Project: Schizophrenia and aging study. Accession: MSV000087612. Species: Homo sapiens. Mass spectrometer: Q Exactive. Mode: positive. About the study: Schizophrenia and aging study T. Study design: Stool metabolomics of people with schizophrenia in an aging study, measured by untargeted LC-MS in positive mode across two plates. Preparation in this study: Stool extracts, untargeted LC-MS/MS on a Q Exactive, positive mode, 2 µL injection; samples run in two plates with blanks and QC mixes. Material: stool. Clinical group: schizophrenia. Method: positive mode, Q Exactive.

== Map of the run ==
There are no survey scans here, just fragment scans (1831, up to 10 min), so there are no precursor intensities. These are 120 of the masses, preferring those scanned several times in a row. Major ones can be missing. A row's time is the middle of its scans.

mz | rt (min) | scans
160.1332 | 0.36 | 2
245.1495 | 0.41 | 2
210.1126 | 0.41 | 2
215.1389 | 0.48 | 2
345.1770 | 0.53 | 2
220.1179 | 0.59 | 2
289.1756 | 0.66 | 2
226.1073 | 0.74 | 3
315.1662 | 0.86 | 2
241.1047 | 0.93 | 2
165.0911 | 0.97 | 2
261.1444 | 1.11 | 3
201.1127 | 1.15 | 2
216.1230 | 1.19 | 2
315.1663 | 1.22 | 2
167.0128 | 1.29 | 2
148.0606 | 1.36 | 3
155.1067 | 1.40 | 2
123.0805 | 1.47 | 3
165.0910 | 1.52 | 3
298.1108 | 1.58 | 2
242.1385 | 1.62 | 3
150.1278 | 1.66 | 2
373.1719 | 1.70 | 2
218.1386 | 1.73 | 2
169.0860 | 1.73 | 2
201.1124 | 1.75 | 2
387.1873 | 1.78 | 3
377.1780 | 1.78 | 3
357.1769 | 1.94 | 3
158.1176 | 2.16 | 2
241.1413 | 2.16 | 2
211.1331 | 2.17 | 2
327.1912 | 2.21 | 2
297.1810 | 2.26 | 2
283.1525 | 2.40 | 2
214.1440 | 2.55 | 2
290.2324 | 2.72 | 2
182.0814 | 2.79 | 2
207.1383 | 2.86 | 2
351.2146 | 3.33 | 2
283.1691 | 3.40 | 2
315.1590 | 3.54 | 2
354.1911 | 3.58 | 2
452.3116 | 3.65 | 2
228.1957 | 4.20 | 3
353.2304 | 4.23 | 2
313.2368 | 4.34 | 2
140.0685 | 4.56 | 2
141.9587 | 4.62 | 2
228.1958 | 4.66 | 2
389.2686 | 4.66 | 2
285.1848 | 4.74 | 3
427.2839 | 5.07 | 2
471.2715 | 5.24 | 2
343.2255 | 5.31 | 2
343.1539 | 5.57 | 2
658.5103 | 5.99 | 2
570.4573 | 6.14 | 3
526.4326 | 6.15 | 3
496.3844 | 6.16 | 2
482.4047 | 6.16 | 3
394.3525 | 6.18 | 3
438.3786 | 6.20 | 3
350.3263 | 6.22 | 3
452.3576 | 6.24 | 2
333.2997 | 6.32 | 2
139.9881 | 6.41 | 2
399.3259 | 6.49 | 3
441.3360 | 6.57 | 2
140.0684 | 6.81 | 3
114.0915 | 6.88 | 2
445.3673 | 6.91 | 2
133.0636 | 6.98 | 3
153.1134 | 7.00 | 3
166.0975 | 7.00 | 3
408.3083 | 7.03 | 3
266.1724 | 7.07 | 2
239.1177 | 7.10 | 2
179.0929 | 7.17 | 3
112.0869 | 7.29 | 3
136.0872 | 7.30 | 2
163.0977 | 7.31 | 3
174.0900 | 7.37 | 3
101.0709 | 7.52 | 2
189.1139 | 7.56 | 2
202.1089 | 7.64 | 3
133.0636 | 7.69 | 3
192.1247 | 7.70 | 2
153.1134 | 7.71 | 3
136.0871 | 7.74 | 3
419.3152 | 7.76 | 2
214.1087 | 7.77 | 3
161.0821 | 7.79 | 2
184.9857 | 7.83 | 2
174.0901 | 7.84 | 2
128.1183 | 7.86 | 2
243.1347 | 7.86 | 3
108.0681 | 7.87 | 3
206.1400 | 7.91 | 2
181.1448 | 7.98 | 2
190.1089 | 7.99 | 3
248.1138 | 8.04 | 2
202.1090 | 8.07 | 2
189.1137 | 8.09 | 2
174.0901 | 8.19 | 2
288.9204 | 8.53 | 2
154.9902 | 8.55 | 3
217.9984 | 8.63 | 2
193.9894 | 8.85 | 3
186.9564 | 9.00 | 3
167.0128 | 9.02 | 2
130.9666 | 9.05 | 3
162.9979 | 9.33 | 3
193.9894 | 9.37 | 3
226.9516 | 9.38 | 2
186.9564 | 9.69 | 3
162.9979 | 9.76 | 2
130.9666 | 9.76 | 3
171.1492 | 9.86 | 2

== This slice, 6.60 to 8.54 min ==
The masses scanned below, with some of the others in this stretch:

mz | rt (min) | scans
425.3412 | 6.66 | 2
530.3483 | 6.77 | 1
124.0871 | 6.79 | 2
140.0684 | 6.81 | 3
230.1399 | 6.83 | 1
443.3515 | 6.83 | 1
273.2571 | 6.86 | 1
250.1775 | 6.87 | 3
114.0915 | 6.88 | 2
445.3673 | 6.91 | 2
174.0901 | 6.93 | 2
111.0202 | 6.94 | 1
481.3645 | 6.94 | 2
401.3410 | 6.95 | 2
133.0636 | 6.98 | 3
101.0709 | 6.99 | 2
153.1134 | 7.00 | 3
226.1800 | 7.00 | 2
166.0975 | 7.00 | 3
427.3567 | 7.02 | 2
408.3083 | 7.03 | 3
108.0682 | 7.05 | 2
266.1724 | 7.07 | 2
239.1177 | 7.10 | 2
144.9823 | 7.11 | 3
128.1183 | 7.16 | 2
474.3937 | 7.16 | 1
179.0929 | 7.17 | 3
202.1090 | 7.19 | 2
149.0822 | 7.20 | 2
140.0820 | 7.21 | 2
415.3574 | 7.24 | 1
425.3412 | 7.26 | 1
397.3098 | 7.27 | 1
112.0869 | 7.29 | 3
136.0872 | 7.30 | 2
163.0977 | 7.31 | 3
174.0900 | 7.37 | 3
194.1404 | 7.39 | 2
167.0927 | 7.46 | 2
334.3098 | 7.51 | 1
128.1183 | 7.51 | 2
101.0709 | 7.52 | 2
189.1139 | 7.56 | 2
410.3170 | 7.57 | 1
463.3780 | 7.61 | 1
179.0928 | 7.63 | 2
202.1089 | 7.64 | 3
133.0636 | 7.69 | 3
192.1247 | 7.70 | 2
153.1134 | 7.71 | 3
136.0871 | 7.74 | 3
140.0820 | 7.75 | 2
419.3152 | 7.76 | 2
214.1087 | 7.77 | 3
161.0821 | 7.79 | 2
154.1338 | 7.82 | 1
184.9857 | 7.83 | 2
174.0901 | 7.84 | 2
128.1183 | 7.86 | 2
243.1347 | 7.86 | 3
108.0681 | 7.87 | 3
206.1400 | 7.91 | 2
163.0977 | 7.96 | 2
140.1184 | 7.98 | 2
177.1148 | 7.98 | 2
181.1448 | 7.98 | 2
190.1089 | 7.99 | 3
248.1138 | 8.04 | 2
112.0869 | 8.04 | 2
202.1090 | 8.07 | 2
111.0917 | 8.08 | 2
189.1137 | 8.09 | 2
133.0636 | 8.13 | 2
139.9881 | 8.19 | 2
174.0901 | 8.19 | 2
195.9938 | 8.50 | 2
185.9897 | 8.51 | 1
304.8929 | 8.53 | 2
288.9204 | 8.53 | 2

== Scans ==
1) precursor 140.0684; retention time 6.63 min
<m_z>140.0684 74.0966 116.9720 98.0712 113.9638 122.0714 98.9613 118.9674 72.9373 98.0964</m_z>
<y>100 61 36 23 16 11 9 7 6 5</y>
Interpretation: By mass alone: 98.0712 C4H8N3+.

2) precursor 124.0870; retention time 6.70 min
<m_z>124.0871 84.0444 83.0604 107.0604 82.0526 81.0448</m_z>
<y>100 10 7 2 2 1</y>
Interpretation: Ion formula C6H10N3+; adduct and structure open.
Annotated peaks: 81.0448 C4H5N2+; 83.0604 C4H7N2+; 107.0604 C6H7N2+; 124.0871 C6H10N3+ (precursor)

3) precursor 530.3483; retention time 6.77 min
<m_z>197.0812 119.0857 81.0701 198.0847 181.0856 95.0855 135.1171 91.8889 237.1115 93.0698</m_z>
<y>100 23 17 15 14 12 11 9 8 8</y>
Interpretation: Best ion formula, uncertain: C31H48NO6+.
Annotated peaks: 81.0701 C6H9+; 93.0698 C7H9+; 95.0855 C7H11+; 119.0857 C9H11+; 135.1171 C10H15+; 181.0856 C10H13O3+; 197.0812 C10H13O4+; 237.1115 C13H17O4+

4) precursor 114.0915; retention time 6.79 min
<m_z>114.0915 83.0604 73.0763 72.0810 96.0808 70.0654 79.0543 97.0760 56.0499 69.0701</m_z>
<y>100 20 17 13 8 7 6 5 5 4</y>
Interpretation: Ion C6H12NO+, likely [M+H]+ of C6H11NO; structure open.
Annotated peaks: 56.0499 C3H6N+; 69.0701 C5H9+; 70.0654 C4H8N+; 72.0810 C4H10N+; 79.0543 C6H7+; 96.0808 C6H10N+; 114.0915 C6H12NO+ (precursor)

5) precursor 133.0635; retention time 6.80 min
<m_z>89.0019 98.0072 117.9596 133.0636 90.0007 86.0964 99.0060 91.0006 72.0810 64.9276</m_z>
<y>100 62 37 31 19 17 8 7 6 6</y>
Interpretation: By mass alone: 86.0964 C5H12N+, 72.0810 C4H10N+. Possible markers: 86.0964 (leucine or isoleucine immonium).

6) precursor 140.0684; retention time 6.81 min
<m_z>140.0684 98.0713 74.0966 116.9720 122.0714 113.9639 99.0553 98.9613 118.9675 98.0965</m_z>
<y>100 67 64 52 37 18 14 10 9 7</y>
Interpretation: By mass alone: 99.0553 C4H7N2O+, 98.0713 C4H8N3+.

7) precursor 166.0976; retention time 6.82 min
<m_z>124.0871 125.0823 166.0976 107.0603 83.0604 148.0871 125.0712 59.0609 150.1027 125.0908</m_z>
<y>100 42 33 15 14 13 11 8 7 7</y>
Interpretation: Ion C8H12N3O+, likely [M+H]+ of C8H11N3O; structure open.
Annotated peaks: 59.0609 C2H7N2+; 83.0604 C4H7N2+; 107.0603 C6H7N2+; 124.0871 C6H10N3+; 125.0712 C6H9N2O+; 148.0871 C8H10N3+; 166.0976 C8H12N3O+ (precursor)
Ranked candidates for C8H11N3O [M+H]+: N-(2,5-dimethylpyrimidin-4-yl)acetamide, CC(=O)Nc1nc(C)ncc1C (in silico) 0.09; CC(=O)Nc1cnc(C)nc1C (in silico) 0.04; CC(=O)Nc1nc(C)cnc1C (in silico) 0.04; something else 0.83

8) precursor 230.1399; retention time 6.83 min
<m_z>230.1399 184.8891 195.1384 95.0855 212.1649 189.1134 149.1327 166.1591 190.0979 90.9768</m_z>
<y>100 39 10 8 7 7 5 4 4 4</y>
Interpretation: Best ion formula, uncertain: C12H16N5+. This spectrum alone may not be enough to confirm it.

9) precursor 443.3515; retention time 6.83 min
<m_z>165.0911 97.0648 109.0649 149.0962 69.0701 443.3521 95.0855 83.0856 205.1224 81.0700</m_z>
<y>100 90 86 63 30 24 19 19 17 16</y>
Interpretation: Ion formula C29H47O3+; adduct and structure open. Class: Steroids and steroid derivatives.
Annotated peaks: 69.0701 C5H9+; 81.0700 C6H9+; 83.0856 C6H11+; 95.0855 C7H11+; 97.0648 C6H9O+; 109.0649 C7H9O+; 149.0962 C10H13O+; 165.0911 C10H13O2+; 205.1224 C13H17O2+; 443.3521 C29H47O3+ (precursor)

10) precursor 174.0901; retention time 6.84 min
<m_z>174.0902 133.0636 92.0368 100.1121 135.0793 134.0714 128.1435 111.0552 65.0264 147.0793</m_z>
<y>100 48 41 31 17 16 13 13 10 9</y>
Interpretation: Losses from the precursor: HCN to 147.0793. By mass alone: 134.0714 C7H8N3+, 100.1121 C6H14N+.

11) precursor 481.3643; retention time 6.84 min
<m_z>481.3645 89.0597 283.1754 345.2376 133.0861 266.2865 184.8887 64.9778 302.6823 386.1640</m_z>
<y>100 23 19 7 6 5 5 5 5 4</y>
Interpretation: By mass alone: 133.0861 C6H13O3+, 89.0597 C4H9O2+. Possible markers: 133.0861 (polyethylene glycol unit), 89.0597 (polyethylene glycol unit).

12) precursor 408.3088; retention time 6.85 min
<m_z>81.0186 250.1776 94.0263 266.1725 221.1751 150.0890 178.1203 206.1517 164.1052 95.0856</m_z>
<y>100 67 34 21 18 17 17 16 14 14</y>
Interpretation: By mass alone: 95.0856 C7H11+.

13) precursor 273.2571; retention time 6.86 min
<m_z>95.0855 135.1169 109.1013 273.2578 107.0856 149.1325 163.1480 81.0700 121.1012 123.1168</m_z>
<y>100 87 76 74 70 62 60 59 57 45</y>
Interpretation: Ion formula C20H33+; adduct and structure open.
Annotated peaks: 81.0700 C6H9+; 95.0855 C7H11+; 107.0856 C8H11+; 109.1013 C8H13+; 121.1012 C9H13+; 123.1168 C9H15+; 135.1169 C10H15+; 149.1325 C11H17+; 163.1480 C12H19+; 273.2578 C20H33+ (precursor)

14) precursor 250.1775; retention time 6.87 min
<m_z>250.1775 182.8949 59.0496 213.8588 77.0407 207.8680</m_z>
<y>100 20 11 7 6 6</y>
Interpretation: Ion formula C13H25NNaO2+; adduct and structure open. Another ion of the same compound would help confirm this.

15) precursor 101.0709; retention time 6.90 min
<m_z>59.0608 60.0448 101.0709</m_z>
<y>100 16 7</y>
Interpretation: Ion C4H9N2O+, likely [M+H]+ of C4H8N2O; structure open. Class: Carboxylic acids and derivatives.
Annotated peaks: 59.0608 C2H7N2+; 60.0448 C2H6NO+; 101.0709 C4H9N2O+ (precursor)
Ranked candidates for C4H8N2O [M+H]+: N-(1-aminoethylidene)acetamide, CC(=O)N=C(C)N 0.20; N-(methyliminomethyl)acetamide, CN=CNC(C)=O 0.05; something else 0.75

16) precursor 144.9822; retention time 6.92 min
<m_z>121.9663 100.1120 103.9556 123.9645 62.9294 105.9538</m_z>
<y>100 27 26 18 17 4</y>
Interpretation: Reads as inorganic or metal-containing ion.

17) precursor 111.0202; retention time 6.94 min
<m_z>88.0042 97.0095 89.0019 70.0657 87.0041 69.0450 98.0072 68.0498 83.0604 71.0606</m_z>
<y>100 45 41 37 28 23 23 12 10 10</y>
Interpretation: Not annotated.

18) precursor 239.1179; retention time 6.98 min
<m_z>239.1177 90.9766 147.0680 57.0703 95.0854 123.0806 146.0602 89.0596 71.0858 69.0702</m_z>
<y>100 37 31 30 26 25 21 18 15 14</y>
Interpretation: Best ion formula, uncertain: C15H15N2O+. This spectrum alone may not be enough to confirm it.
Annotated peaks: 57.0703 C4H9+; 69.0702 C5H9+; 95.0854 C7H11+; 123.0806 C8H11O+; 146.0602 C9H8NO+; 147.0680 C9H9NO+•; 239.1177 C15H15N2O+ (precursor)

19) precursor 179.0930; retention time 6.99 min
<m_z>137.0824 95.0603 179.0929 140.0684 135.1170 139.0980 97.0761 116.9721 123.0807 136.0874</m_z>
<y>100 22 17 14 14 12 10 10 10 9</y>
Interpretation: Best ion formula, uncertain: C8H11N4O+.
Annotated peaks: 95.0603 C5H7N2+; 97.0761 C5H9N2+; 136.0874 C7H10N3+; 137.0824 C6H9N4+; 140.0684 C5H8N4O+•; 179.0929 C8H11N4O+ (precursor)

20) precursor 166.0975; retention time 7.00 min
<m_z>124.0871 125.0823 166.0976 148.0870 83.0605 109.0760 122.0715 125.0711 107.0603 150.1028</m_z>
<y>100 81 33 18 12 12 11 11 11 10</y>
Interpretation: Ion C8H12N3O+, likely [M+H]+ of C8H11N3O; structure open.
Annotated peaks: 83.0605 C4H7N2+; 107.0603 C6H7N2+; 109.0760 C6H9N2+; 122.0715 C6H8N3+; 124.0871 C6H10N3+; 125.0711 C6H9N2O+; 148.0870 C8H10N3+; 166.0976 C8H12N3O+ (precursor)
Ranked candidates for C8H11N3O [M+H]+: N-(2,5-dimethylpyrimidin-4-yl)acetamide, CC(=O)Nc1nc(C)ncc1C (in silico) 0.09; CC(=O)Nc1cnc(C)nc1C (in silico) 0.04; CC(=O)Nc1nc(C)cnc1C (in silico) 0.04; something else 0.83

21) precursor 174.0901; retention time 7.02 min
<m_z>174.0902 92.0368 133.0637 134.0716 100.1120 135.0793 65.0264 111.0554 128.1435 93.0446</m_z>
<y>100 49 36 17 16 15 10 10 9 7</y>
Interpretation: By mass alone: 134.0716 C7H8N3+, 100.1120 C6H14N+.

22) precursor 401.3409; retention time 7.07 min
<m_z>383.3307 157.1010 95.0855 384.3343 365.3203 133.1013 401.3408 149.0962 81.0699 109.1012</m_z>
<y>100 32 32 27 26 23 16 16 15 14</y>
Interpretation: Ion formula C27H45O2+; adduct and structure open.
Annotated peaks: 81.0699 C6H9+; 95.0855 C7H11+; 109.1012 C8H13+; 133.1013 C10H13+; 149.0962 C10H13O+; 157.1010 C12H13+; 365.3203 C27H41+; 383.3307 C27H43O+; 401.3408 C27H45O2+ (precursor)

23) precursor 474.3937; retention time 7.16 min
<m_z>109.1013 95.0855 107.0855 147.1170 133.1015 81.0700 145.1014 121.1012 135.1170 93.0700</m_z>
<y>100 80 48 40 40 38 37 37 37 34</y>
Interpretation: Ion C30H52NO3+, likely [M+NH4]+ of C30H48O3; structure open.
Annotated peaks: 81.0700 C6H9+; 93.0700 C7H9+; 95.0855 C7H11+; 107.0855 C8H11+; 109.1013 C8H13+; 121.1012 C9H13+; 133.1015 C10H13+; 135.1170 C10H15+; 145.1014 C11H13+; 147.1170 C11H15+

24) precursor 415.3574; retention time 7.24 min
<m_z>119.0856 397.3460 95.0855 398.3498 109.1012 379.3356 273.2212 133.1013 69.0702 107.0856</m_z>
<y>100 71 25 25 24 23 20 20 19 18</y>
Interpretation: Ion formula C28H47O2+; adduct and structure open.
Annotated peaks: 69.0702 C5H9+; 95.0855 C7H11+; 107.0856 C8H11+; 109.1012 C8H13+; 119.0856 C9H11+; 133.1013 C10H13+; 273.2212 C19H29O+; 379.3356 C28H43+; 397.3460 C28H45O+

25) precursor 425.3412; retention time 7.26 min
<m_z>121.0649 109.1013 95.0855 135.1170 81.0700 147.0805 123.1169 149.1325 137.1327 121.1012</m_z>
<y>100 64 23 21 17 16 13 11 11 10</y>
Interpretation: Ion C29H45O2+, likely [M+H]+ of C29H44O2; structure open.
Annotated peaks: 81.0700 C6H9+; 95.0855 C7H11+; 109.1013 C8H13+; 121.0649 C8H9O+; 121.1012 C9H13+; 123.1169 C9H15+; 135.1170 C10H15+; 137.1327 C10H17+; 147.0805 C10H11O+; 149.1325 C11H17+

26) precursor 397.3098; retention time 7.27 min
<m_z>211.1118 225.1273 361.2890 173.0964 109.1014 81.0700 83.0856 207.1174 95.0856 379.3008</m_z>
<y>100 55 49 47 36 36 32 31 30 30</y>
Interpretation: Ion formula C27H41O2+; adduct and structure open. Class: Steroids and steroid derivatives.
Annotated peaks: 81.0700 C6H9+; 83.0856 C6H11+; 95.0856 C7H11+; 109.1014 C8H13+; 173.0964 C12H13O+; 207.1174 C16H15+; 211.1118 C15H15O+; 225.1273 C16H17O+; 361.2890 C27H37+; 379.3008 C27H39O+

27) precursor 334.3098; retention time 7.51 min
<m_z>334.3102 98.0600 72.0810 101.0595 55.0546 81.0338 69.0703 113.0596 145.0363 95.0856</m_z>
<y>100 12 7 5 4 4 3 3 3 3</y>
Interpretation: By mass alone: 113.0596 C6H9O2+, 101.0595 C5H9O2+, 98.0600 C5H8NO+, 95.0856 C7H11+, 81.0338 C5H5O+, 72.0810 C4H10N+, 69.0703 C5H9+, 55.0546 C4H7+.

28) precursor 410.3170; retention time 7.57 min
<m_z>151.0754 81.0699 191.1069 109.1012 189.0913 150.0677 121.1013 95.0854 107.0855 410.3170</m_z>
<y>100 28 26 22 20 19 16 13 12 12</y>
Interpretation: The ion is best explained as C28H42O2+.
Annotated peaks: 81.0699 C6H9+; 95.0854 C7H11+; 107.0855 C8H11+; 109.1012 C8H13+; 121.1013 C9H13+; 150.0677 C9H10O2+•; 151.0754 C9H11O2+; 189.0913 C12H13O2+; 191.1069 C12H15O2+; 410.3170 C28H42O2+ (precursor)

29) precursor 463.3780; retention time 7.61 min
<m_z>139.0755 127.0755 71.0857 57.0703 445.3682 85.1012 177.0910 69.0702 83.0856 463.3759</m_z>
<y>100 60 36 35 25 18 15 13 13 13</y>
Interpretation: Ion formula C29H51O4+; adduct and structure open.
Annotated peaks: 57.0703 C4H9+; 69.0702 C5H9+; 71.0857 C5H11+; 83.0856 C6H11+; 85.1012 C6H13+; 127.0755 C7H11O2+; 139.0755 C8H11O2+; 177.0910 C11H13O2+; 445.3682 C29H49O3+; 463.3759 C29H51O4+ (precursor)

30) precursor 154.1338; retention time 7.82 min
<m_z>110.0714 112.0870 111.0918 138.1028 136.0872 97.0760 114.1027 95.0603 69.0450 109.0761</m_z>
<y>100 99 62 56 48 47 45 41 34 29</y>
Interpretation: Ion C8H16N3+, likely [M+H]+ of C8H15N3; structure open.
Annotated peaks: 69.0450 C3H5N2+; 95.0603 C5H7N2+; 97.0760 C5H9N2+; 109.0761 C6H9N2+; 110.0714 C5H8N3+; 111.0918 C6H11N2+; 112.0870 C5H10N3+; 114.1027 C5H12N3+; 138.1028 C7H12N3+

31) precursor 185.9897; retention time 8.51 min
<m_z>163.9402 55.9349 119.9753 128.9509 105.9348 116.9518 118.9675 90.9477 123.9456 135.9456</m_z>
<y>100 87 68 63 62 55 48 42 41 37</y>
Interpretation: Reads as inorganic or metal-containing ion.

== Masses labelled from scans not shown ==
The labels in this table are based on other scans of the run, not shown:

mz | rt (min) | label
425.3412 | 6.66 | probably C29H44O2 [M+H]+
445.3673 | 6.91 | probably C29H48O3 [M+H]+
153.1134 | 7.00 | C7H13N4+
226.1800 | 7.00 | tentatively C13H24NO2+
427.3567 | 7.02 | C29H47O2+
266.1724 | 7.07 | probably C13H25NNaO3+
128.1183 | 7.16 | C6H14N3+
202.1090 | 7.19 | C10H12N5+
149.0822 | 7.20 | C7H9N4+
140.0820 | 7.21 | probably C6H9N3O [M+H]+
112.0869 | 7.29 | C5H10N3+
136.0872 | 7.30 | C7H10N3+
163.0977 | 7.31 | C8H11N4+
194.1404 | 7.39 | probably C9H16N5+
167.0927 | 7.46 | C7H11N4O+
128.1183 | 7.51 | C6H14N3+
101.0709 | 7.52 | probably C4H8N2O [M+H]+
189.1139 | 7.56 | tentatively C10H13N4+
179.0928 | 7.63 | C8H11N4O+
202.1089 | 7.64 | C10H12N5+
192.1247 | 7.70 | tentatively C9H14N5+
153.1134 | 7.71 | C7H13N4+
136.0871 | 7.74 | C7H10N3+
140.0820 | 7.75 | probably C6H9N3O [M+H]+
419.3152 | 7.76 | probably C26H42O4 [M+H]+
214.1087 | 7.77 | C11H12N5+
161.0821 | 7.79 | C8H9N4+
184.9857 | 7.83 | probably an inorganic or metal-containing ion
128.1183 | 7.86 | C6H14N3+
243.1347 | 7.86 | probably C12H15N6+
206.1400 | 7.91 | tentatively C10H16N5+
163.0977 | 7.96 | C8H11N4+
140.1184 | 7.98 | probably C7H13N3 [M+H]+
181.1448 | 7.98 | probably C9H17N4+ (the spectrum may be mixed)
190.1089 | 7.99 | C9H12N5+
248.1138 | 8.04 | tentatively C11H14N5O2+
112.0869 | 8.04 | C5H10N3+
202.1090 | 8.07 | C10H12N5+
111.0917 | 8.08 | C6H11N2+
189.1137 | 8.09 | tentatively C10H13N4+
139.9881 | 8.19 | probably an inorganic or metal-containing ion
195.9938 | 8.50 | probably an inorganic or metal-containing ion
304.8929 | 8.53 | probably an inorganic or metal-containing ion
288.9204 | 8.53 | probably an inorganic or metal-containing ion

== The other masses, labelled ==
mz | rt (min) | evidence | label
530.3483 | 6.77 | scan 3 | tentatively C31H48NO6+
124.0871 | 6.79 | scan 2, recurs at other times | C6H10N3+ (perhaps background, or a peak's tail)
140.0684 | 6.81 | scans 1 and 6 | unlabelled
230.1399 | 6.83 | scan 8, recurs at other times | tentatively C12H16N5+ (perhaps background, or a peak's tail)
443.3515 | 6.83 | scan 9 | C29H47O3+
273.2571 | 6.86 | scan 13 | C20H33+
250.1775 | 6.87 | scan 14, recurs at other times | probably C13H25NNaO2+ (perhaps background, or a peak's tail)
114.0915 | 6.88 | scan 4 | probably C6H11NO [M+H]+
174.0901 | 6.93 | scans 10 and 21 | unlabelled
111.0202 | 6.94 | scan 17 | unlabelled
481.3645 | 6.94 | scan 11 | unlabelled
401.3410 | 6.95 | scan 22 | C27H45O2+
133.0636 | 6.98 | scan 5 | unlabelled
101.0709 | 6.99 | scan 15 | probably C4H8N2O [M+H]+
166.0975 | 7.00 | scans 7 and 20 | probably C8H11N3O [M+H]+
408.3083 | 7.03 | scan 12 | unlabelled
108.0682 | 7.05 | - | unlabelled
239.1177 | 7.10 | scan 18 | tentatively C15H15N2O+
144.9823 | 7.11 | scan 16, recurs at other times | probably an inorganic or metal-containing ion (perhaps background, or a peak's tail)
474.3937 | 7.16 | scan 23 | probably C30H48O3 [M+NH4]+
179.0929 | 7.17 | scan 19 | tentatively C8H11N4O+
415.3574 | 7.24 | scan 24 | C28H47O2+
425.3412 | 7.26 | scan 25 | probably C29H44O2 [M+H]+
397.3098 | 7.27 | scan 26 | C27H41O2+
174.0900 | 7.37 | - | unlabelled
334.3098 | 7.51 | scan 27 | unlabelled
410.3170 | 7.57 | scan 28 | C28H42O2+
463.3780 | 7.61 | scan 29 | C29H51O4+
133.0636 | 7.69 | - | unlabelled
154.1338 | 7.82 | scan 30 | probably C8H15N3 [M+H]+
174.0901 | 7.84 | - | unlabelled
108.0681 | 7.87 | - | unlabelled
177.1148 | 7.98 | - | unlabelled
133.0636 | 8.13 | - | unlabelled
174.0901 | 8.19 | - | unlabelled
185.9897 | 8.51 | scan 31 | probably an inorganic or metal-containing ion